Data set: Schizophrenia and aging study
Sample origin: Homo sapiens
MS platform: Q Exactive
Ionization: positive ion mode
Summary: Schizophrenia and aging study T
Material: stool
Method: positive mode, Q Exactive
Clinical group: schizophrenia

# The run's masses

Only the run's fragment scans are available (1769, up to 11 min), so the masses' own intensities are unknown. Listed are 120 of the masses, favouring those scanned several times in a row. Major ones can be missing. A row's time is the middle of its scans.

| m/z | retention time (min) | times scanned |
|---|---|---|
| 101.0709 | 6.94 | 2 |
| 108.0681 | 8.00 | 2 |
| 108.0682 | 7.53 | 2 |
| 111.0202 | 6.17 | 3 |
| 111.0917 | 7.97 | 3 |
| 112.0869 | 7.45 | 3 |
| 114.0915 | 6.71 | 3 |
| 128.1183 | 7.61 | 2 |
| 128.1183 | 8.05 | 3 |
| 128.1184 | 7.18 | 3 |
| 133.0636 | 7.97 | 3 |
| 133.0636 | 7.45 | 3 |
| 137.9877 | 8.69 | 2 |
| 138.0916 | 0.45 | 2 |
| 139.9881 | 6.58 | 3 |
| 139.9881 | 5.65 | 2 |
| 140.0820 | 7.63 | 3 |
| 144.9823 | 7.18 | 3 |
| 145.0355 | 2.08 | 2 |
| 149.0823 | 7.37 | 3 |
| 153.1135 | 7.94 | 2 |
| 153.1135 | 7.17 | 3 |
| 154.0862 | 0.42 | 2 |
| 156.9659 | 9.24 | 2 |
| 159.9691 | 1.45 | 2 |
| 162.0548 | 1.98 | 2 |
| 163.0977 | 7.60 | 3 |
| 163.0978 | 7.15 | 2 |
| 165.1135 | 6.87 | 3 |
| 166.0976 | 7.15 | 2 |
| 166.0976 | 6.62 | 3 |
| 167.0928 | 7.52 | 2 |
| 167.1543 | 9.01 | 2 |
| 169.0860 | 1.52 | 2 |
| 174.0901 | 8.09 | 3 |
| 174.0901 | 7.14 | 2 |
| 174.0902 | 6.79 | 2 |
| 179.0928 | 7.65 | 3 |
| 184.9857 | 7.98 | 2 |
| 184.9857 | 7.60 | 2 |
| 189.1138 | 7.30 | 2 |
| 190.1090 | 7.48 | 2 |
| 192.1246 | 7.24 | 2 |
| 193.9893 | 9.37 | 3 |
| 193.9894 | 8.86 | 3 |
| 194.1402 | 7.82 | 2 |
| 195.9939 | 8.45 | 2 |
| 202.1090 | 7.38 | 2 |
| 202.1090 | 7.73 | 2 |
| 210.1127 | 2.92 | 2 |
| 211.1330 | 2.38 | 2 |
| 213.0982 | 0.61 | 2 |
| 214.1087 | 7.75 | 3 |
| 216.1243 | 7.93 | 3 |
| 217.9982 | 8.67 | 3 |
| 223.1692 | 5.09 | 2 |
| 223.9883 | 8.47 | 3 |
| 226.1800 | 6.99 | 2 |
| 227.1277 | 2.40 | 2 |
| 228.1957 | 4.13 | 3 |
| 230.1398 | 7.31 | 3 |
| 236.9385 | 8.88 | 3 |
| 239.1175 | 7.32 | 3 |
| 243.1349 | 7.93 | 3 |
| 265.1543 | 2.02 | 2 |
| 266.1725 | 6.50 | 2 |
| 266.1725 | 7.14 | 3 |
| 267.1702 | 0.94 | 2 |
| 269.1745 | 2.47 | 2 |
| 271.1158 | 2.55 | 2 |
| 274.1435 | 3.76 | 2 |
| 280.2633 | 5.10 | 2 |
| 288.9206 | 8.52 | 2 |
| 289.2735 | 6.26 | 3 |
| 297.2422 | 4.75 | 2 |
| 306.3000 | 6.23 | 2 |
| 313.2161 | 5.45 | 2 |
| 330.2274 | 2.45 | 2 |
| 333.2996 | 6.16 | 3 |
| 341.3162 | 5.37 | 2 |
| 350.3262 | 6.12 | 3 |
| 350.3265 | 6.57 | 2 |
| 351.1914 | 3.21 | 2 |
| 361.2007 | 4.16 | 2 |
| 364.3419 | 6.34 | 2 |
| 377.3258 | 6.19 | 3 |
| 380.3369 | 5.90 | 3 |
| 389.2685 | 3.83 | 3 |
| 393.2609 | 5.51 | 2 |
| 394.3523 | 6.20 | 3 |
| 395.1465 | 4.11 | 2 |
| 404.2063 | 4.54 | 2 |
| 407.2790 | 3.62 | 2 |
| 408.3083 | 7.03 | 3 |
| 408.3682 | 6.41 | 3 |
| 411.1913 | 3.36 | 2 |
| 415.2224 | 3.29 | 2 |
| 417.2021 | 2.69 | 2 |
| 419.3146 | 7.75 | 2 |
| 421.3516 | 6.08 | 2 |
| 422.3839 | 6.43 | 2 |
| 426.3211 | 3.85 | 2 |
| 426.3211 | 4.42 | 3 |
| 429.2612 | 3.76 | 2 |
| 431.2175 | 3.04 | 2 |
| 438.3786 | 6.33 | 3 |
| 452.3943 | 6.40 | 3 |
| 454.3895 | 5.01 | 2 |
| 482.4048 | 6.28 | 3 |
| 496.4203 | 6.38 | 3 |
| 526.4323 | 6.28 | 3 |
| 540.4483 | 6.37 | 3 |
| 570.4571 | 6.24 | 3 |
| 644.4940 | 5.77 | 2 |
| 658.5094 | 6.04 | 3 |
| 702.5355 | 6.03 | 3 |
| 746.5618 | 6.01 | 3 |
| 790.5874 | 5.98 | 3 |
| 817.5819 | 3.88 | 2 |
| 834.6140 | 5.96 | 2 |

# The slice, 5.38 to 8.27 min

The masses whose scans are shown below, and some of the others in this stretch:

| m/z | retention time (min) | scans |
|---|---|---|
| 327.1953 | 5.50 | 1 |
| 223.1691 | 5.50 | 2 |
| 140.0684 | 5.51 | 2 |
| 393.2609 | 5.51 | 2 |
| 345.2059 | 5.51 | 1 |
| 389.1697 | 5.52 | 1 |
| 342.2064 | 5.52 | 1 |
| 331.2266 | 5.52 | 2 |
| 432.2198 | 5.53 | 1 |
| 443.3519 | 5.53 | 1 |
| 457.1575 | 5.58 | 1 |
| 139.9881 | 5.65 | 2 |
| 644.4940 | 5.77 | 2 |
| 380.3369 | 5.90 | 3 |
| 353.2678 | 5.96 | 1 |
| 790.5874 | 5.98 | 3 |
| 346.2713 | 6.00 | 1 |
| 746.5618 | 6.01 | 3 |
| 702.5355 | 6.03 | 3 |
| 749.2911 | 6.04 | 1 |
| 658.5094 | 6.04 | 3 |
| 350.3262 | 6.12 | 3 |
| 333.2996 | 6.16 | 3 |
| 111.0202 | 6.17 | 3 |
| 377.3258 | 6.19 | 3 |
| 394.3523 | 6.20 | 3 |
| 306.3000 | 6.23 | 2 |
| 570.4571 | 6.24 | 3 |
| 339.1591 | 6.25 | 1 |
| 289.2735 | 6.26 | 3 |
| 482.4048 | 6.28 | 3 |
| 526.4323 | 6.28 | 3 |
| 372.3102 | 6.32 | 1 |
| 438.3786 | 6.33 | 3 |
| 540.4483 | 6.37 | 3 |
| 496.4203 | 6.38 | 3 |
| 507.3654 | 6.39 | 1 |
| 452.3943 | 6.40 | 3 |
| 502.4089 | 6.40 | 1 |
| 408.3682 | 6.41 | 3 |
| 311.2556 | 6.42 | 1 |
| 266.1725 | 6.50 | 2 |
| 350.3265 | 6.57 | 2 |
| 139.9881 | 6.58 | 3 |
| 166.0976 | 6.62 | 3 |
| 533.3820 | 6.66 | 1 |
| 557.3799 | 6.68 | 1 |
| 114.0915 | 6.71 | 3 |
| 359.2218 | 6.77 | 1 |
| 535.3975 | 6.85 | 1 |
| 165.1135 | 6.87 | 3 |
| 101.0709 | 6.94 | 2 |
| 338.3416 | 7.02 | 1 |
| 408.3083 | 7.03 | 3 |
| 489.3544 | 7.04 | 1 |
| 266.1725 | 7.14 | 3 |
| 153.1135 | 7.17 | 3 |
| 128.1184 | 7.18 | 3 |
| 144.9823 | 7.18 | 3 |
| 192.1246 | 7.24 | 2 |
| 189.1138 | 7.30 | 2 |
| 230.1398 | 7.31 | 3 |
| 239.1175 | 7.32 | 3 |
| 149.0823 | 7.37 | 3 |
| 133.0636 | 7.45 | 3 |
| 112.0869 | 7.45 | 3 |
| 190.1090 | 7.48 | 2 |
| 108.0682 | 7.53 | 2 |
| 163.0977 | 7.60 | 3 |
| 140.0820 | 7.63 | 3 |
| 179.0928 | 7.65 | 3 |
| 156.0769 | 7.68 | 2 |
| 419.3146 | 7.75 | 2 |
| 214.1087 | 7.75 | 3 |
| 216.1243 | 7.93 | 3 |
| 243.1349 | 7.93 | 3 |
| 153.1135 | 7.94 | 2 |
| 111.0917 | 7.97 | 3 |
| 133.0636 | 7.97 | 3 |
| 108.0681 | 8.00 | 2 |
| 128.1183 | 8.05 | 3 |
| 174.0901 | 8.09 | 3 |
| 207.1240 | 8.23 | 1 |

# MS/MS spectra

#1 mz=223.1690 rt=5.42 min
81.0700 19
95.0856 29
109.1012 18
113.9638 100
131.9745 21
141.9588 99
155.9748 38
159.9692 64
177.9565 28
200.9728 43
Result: Likely formula C14H22O2 ([M+H]+, ion C14H23O2+). Much of the strong signal is not assigned to this ion.

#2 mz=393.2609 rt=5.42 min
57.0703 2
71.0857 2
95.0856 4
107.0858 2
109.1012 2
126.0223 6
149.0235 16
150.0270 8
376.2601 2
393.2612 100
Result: Ion formula C21H38NaO5+; adduct and structure open. This ion alone may not settle the call.

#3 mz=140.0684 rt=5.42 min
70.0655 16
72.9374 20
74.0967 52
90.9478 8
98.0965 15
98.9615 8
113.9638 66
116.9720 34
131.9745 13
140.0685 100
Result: Low-mass fragments fit 70.0655 C4H8N+. Commonly read as 70.0655 (proline immonium), though other structures fit. Formula: undetermined. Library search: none.

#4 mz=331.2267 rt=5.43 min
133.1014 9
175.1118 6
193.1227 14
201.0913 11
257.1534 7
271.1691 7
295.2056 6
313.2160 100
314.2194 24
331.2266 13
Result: [M+H]+ of C21H30O3; a weak lead is 11-Hydroxy-THC, CCCCCc1cc(O)c2c(c1)OC(C)(C)C1CCC(CO)=CC21 or something close to it.
Ranked candidates for C21H30O3 [M+H]+: 0.37 11-Hydroxy-THC, CCCCCc1cc(O)c2c(c1)OC(C)(C)C1CCC(CO)=CC21; 0.18 7-Hydroxycannabidiol, C=C(C)C1CCC(CO)=CC1c1c(O)cc(CCCCC)cc1O; 0.11 8-Hydroxy-delta-9-THC, CCCCCc1cc(O)c2c(c1)OC(C)(C)C1CC(O)C(C)=CC21; 0.09 6beta-hydroxycannabidiol, C=C(C)C1CC(O)C(C)=CC1c1c(O)cc(CCCCC)cc1O; 0.04 CCCCCc1cc(O)c2c(c1)OC(C)(C)C1CC=C(C)C(O)C21; 0.21 something else
Assigned peaks: 133.1014: C10H13+; 175.1118: C12H15O+; 193.1227: C12H17O2+; 201.0913: C13H13O2+; 257.1534: C17H21O2+ (loss of C4H10O); 271.1691: C18H23O2+ (loss of C3H8O); 295.2056: C21H27O+ (loss of 2 H2O); 313.2160: C21H29O2+ (loss of H2O); 331.2266: precursor

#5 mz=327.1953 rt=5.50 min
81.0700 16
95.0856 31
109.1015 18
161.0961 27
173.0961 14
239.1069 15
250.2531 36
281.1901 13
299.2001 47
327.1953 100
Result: Ion formula C21H27O3+; adduct and structure open.
Assigned peaks: 81.0700: C6H9+; 95.0856: C7H11+; 109.1015: C8H13+; 161.0961: C11H13O+; 173.0961: C12H13O+; 239.1069: C16H15O2+ (loss of C5H12O); 281.1901: C20H25O+ (loss of CH2O2); 299.2001: C20H27O2+ (loss of CO); 327.1953: precursor

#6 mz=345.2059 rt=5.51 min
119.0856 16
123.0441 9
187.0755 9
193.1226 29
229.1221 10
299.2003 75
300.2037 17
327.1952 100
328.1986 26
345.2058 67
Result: Formula C21H28O4, ion [M+H]+. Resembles 11-Nor-9-carboxy-.DELTA.9-THC (CCCCCc1cc(O)c2c(c1)OC(C)(C)C1CCC(C(=O)O)=CC21) but not peak for peak; possibly an isomer. (Organoheterocyclic compounds / Benzopyrans).
Assigned peaks: 119.0856: C9H11+; 123.0441: C7H7O2+; 187.0755: C12H11O2+; 193.1226: C12H17O2+; 229.1221: C15H17O2+; 299.2003: C20H27O2+ (loss of CH2O2); 327.1952: C21H27O3+ (loss of H2O); 345.2058: precursor

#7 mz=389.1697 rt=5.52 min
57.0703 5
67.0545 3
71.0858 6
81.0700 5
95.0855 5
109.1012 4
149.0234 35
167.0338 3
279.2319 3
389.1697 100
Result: Elutes with scan 6, and the two masses fit one molecule, C21H28O4, as [M+H]+ there and [M+2Na-H]+ here. Going by this scan only: Low-mass fragments fit 109.1012 C8H13+, 95.0855 C7H11+, 81.0700 C6H9+, 71.0858 C5H11+, 67.0545 C5H7+, 57.0703 C4H9+. Candidate ion formulas, none certain: C16H31NaO7P+ 0.13. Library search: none.

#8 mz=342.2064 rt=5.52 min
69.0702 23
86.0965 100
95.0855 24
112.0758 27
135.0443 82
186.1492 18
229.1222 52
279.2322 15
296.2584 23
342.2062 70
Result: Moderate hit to Pipernonaline, O=C(C=CCCCCC=Cc1ccc2c(c1)OCO2)N1CCCCC1; C21H27NO3 as [M+H]+. The formula is firmer than the structure. Compound class: Benzodioxoles.
Assigned peaks: 69.0702: C5H9+; 86.0965: C5H12N+; 112.0758: C6H10NO+; 135.0443: C8H7O2+; 229.1222: C15H17O2+; 342.2062: precursor

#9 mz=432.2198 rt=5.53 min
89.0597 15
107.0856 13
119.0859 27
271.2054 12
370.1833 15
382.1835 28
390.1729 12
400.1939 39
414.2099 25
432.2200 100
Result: Best ion formula, uncertain: C24H34NO4S+.
Assigned peaks: 107.0856: C8H11+; 119.0859: C9H11+; 271.2054: C19H27O+; 370.1833: C22H28NO2S+ (loss of C2H6O2); 382.1835: C23H28NO2S+; 390.1729: C21H28NO4S+ (loss of C3H6); 400.1939: C23H30NO3S+ (loss of CH4O); 414.2099: C24H32NO3S+ (loss of H2O); 432.2200: precursor

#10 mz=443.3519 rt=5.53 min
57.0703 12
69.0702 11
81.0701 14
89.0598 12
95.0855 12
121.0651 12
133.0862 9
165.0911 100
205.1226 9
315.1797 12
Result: Ion formula C29H47O3+; adduct and structure open. Likely class: Prenol lipids.
Assigned peaks: 57.0703: C4H9+; 69.0702: C5H9+; 81.0701: C6H9+; 95.0855: C7H11+; 121.0651: C8H9O+; 165.0911: C10H13O2+; 205.1226: C13H17O2+

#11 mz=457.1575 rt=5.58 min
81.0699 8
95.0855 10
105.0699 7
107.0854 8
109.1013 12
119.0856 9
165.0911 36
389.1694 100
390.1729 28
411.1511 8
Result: Candidate ion formulas, none certain: C27H25N2O3S+ 0.80. The first would be C27H24N2O3S as [M+H]+. Under C27H25N2O3S+: assigned ions: 165.0911 C10H13O2+, 119.0856 C9H11+, 109.1013 C8H13+, 107.0854 C8H11+, 105.0699 C8H9+, 95.0855 C7H11+, 81.0699 C6H9+. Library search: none.

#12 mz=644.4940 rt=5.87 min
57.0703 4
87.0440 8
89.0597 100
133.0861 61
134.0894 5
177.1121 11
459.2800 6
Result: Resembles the [M+NH4]+ spectrum of Polidocanol (CCCCCCCCCCCCOCCOCCOCCOCCOCCOCCOCCOCCOCCO, m/z 600.4681); the precursor differs by +C2H4O. Formula C32H66O11, [M+NH4]+. The link is tentative.
Assigned peaks: 57.0703: C4H9+; 87.0440: C4H7O2+; 89.0597: C4H9O2+; 133.0861: C6H13O3+; 177.1121: C8H17O4+; 459.2800: C20H43O11+

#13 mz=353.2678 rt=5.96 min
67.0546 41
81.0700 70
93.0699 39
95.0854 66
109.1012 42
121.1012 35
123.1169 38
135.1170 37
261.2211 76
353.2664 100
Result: [M+H]+ of C21H36O4. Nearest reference: MG 18:3; the fit is partial. Belongs to monoacylglycerol.
Assigned peaks: 67.0546: C5H7+; 81.0700: C6H9+; 93.0699: C7H9+; 95.0854: C7H11+; 109.1012: C8H13+; 121.1012: C9H13+; 123.1169: C9H15+; 135.1170: C10H15+; 261.2211: C18H29O+ (loss of C3H8O3); 353.2664: precursor

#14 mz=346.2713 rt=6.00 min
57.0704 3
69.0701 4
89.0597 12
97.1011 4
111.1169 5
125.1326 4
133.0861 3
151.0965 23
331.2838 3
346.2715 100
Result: A weak lead: NAE 18:2, C20H37NO2, [M+Na]+. This ion alone may not settle the call.
Assigned peaks: 57.0704: C4H9+; 69.0701: C5H9+; 97.1011: C7H13+; 111.1169: C8H15+; 125.1326: C9H17+; 346.2715: precursor

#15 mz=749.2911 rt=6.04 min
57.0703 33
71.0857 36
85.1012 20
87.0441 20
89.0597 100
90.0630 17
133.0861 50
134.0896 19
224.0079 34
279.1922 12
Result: Low-mass fragments fit 133.0861 C6H13O3+, 89.0597 C4H9O2+, 87.0441 C4H7O2+, 85.1012 C6H13+, 71.0857 C5H11+, 57.0703 C4H9+. Commonly read as 133.0861 (polyethylene glycol unit), 89.0597 (polyethylene glycol unit), though other structures fit. Candidate ion formulas, none certain: C39H45N2O13+ 0.11. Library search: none.

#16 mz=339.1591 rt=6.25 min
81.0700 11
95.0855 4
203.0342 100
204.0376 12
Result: Putatively Bergamottin (C21H22O4, [M+H]+): CC(C)=CCCC(C)=CCOc1c2ccoc2cc2oc(=O)ccc12. Class: Lipids and lipid-like molecules / Prenol lipids.
Assigned peaks: 81.0700: C6H9+; 95.0855: C7H11+; 203.0342: C11H7O4+ from *Oc1c2ccoc2cc2oc(=O)ccc12

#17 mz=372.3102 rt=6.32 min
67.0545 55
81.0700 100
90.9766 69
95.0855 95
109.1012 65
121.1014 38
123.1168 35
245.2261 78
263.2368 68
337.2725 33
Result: Ion formula C21H42NO4+; adduct and structure open.
Assigned peaks: 67.0545: C5H7+; 81.0700: C6H9+; 95.0855: C7H11+; 109.1012: C8H13+; 121.1014: C9H13+; 123.1168: C9H15+; 245.2261: C18H29+; 263.2368: C18H31O+

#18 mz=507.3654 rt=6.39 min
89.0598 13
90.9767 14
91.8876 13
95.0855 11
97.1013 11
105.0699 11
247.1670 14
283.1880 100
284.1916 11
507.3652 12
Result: Best ion formula, uncertain: C28H52NaO6+.
Assigned peaks: 95.0855: C7H11+; 97.1013: C7H13+; 105.0699: C8H9+; 247.1670: C14H24NaO2+; 283.1880: C14H28NaO4+; 507.3652: precursor

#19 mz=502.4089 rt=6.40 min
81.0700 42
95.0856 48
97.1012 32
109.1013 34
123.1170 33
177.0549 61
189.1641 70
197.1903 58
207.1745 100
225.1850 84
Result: Low-mass fragments fit 123.1170 C9H15+, 109.1013 C8H13+, 97.1012 C7H13+, 95.0856 C7H11+, 81.0700 C6H9+. Candidate ion formulas, none certain: C28H56NO6+ 0.40. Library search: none.

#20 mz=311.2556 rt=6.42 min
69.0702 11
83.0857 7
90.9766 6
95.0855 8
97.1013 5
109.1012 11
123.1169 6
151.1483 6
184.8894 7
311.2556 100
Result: Likely formula C17H36O3 ([M+Na]+, ion C17H36NaO3+). This ion alone may not settle the call.
Assigned peaks: 69.0702: C5H9+; 83.0857: C6H11+; 95.0855: C7H11+; 97.1013: C7H13+; 109.1012: C8H13+; 123.1169: C9H15+; 151.1483: C11H19+; 311.2556: precursor

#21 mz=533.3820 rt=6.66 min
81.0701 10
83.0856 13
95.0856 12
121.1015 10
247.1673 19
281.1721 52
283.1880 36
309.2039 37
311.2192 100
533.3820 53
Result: Low-mass fragments fit 121.1015 C9H13+, 95.0856 C7H11+, 83.0856 C6H11+, 81.0701 C6H9+. Formula: undetermined. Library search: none.

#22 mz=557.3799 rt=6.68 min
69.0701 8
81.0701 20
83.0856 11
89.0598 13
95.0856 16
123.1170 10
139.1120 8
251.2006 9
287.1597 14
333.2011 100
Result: Low-mass fragments fit 139.1120 C9H15O+, 123.1170 C9H15+, 95.0856 C7H11+, 89.0598 C4H9O2+, 83.0856 C6H11+, 81.0701 C6H9+, 69.0701 C5H9+. Formula: undetermined. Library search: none.

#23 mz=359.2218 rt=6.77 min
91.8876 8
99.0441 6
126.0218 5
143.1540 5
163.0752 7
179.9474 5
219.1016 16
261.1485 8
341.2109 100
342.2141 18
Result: Likely formula C22H30O4 ([M+H]+, ion C22H31O4+).
Ranked candidates for C22H30O4 [M+H]+: 0.23 Cannabidiolic acid, C=C(C)C1CCC(C)=CC1c1c(O)cc(CCCCC)c(C(=O)O)c1O; 0.77 something else
Assigned peaks: 99.0441: C5H7O2+; 163.0752: C10H11O2+; 219.1016: C13H15O3+; 261.1485: C16H21O3+ (loss of C6H10O); 341.2109: C22H29O3+ (loss of H2O)

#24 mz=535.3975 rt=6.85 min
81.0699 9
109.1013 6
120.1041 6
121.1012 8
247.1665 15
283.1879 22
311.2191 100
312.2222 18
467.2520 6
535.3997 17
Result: Low-mass fragments fit 121.1012 C9H13+, 109.1013 C8H13+, 81.0699 C6H9+. Formula: undetermined. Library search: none.

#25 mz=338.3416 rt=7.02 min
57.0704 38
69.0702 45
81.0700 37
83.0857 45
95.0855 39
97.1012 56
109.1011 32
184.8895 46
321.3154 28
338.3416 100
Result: A weak lead: FA 22:1 amide, C22H43NO, [M+H]+.
Assigned peaks: 57.0704: C4H9+; 69.0702: C5H9+; 81.0700: C6H9+; 83.0857: C6H11+; 95.0855: C7H11+; 97.1012: C7H13+; 109.1011: C8H13+; 321.3154: C22H41O+ (loss of NH3); 338.3416: precursor

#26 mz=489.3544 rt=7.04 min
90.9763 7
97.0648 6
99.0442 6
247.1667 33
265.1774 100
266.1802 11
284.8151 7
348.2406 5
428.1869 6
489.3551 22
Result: Best ion formula, uncertain: C28H50NaO5+.
Assigned peaks: 97.0648: C6H9O+; 99.0442: C5H7O2+; 247.1667: C14H24NaO2+; 265.1774: C14H26NaO3+; 489.3551: precursor

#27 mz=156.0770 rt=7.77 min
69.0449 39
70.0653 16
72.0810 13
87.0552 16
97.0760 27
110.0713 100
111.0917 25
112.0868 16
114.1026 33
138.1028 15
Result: [M+H]+ of C6H9N3O2; best candidate, uncertain: histidine, NC(Cc1c[nH]cn1)C(=O)O.
Ranked candidates for C6H9N3O2 [M+H]+: 0.62 histidine, NC(Cc1c[nH]cn1)C(=O)O; 0.38 something else
Assigned peaks: 69.0449: C3H5N2+ (loss of C3H5NO2); 70.0653: C4H8N+ (loss of C2H2N2O2); 72.0810: C4H10N+ (loss of C2N2O2); 87.0552: C3H7N2O+ (loss of C3H3NO); 97.0760: C5H9N2+ (loss of CHNO2); 110.0713: C5H8N3+ (loss of CH2O2); 112.0868: C5H10N3+ (loss of CO2)

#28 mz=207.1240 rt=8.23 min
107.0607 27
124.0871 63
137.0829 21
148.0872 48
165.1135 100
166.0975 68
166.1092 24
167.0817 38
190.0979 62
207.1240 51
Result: Ion formula C10H15N4O+; adduct and structure open.
Assigned peaks: 107.0607: C6H7N2+; 124.0871: C6H10N3+ (loss of C4H5NO); 137.0829: C6H9N4+ (loss of C4H6O); 148.0872: C8H10N3+ (loss of C2H5NO); 165.1135: C8H13N4+ (loss of C2H2O); 166.0975: C8H12N3O+ (loss of C2H3N); 166.1092: C9H14N2O+•; 190.0979: C10H12N3O+ (loss of NH3); 207.1240: precursor

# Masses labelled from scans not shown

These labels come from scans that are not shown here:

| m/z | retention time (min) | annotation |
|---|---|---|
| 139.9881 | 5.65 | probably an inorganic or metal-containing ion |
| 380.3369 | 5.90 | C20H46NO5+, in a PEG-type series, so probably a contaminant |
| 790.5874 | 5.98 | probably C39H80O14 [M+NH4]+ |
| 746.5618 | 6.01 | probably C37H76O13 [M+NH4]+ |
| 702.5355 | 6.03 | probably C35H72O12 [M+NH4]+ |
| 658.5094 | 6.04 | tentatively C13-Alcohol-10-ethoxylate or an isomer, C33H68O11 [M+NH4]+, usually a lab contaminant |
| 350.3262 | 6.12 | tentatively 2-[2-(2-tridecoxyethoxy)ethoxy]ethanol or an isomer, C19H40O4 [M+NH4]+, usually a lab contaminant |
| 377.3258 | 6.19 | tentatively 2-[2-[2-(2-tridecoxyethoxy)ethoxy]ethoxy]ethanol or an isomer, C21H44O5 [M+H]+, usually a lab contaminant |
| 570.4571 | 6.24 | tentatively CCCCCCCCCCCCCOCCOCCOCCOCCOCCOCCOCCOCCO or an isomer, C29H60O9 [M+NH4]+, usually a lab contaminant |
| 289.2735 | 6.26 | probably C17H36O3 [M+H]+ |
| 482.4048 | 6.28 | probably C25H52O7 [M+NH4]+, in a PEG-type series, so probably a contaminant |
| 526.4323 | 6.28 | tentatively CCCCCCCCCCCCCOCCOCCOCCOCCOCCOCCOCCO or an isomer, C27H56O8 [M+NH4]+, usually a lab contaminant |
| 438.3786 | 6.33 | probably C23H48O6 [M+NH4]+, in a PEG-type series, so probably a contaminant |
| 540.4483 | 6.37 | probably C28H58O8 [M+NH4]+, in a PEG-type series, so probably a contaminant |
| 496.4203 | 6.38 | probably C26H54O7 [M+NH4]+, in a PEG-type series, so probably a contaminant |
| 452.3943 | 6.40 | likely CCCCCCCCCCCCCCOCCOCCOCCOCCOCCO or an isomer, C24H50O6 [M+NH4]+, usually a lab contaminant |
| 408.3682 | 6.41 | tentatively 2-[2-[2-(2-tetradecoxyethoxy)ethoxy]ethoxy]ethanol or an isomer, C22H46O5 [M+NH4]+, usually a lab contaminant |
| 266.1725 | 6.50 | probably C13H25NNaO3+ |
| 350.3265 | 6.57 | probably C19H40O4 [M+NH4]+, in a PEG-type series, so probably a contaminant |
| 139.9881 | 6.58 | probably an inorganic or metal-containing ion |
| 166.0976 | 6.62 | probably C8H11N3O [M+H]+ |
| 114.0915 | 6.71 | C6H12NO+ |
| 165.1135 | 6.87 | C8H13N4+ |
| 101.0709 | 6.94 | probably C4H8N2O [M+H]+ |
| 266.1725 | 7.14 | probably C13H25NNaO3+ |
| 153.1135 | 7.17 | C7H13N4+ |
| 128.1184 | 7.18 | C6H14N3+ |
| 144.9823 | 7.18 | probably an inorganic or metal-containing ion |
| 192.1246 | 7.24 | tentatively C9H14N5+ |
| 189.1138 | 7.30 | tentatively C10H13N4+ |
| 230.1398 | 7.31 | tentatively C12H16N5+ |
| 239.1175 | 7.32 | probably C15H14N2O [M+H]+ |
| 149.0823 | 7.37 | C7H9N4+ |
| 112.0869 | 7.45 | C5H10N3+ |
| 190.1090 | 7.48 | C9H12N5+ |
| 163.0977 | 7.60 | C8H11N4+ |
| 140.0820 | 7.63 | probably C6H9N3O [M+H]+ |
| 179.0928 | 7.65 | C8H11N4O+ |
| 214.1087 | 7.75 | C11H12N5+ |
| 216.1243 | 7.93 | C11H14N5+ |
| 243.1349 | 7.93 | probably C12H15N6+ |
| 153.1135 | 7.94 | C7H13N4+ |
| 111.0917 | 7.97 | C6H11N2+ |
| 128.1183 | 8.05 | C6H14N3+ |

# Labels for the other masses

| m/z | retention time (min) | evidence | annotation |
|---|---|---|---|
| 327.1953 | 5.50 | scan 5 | C21H27O3+ |
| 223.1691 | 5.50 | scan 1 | probably C14H22O2 [M+H]+ (the spectrum may be mixed) |
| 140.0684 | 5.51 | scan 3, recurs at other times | no label (perhaps background, or a peak's tail) |
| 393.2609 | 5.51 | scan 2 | probably C21H38NaO5+ |
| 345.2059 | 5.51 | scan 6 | tentatively 11-Nor-9-carboxy-.DELTA.9-THC or an isomer, C21H28O4 [M+H]+ |
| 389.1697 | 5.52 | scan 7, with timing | probably [M+2Na-H]+ of the molecule that gives 345.2059 (tentatively 11-Nor-9-carboxy-.DELTA.9-THC or an isomer) |
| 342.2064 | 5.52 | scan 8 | tentatively Pipernonaline or an isomer, C21H27NO3 [M+H]+ |
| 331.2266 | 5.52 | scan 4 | tentatively 11-Hydroxy-THC or an isomer, C21H30O3 [M+H]+ |
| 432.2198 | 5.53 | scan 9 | tentatively C24H34NO4S+ |
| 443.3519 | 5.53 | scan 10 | C29H47O3+ |
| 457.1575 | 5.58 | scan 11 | no label |
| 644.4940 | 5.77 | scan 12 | probably C32H66O11 [M+NH4]+, in a PEG-type series, so probably a contaminant |
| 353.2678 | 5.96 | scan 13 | tentatively MG 18:3 or an isomer, C21H36O4 [M+H]+ |
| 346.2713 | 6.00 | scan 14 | tentatively NAE 18:2, C20H37NO2 [M+Na]+ |
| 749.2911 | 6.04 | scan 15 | no label |
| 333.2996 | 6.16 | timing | probably [M+H]+ of the molecule that gives 350.3262 (tentatively 2-[2-(2-tridecoxyethoxy)ethoxy]ethanol or an isomer), usually a lab contaminant |
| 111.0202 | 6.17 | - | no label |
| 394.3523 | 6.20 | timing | probably [M+NH4]+ of the molecule that gives 377.3258 (C21H44O5), usually a lab contaminant |
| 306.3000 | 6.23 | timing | probably [M+NH4]+ of the molecule that gives 289.2735 (C17H36O3) |
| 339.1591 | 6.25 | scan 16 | putatively Bergamottin, C21H22O4 [M+H]+ |
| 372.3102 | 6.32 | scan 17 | C21H42NO4+ |
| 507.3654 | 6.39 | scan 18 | tentatively C28H52NaO6+ |
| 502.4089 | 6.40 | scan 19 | no label |
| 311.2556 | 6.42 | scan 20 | probably C17H36O3 [M+Na]+ |
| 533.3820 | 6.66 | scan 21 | no label |
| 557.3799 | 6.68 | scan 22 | no label |
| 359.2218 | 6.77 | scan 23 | probably C22H30O4 [M+H]+ |
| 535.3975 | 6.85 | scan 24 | no label |
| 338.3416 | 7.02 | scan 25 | tentatively FA 22:1 amide, C22H43NO [M+H]+, usually a lab contaminant |
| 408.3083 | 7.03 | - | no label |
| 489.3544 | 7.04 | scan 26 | tentatively C28H50NaO5+ |
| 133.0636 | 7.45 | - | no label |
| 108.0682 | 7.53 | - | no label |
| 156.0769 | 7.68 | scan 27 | tentatively histidine, C6H9N3O2 [M+H]+ |
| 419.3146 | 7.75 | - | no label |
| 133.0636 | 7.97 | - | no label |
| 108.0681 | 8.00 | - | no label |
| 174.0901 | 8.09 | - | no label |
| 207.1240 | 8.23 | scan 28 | C10H15N4O+ |

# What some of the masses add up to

- At 5.51 min, 2 masses probably come from one molecule, tentatively 11-Nor-9-carboxy-.DELTA.9-THC or an isomer (C21H28O4): 345.2059 [M+H]+ and 389.1697 [M+2Na-H]+.
- At 6.12 min, 2 masses probably come from one molecule, tentatively 2-[2-(2-tridecoxyethoxy)ethoxy]ethanol or an isomer (C19H40O4), usually a lab contaminant: 350.3262 [M+NH4]+ and 333.2996 [M+H]+.
- At 6.19 min, 2 masses probably come from one molecule, tentatively 2-[2-[2-(2-tridecoxyethoxy)ethoxy]ethoxy]ethanol or an isomer (C21H44O5), usually a lab contaminant: 377.3258 [M+H]+ and 394.3523 [M+NH4]+.
- At 6.26 min, 2 masses probably come from one molecule, C17H36O3: 289.2735 [M+H]+ and 306.3000 [M+NH4]+.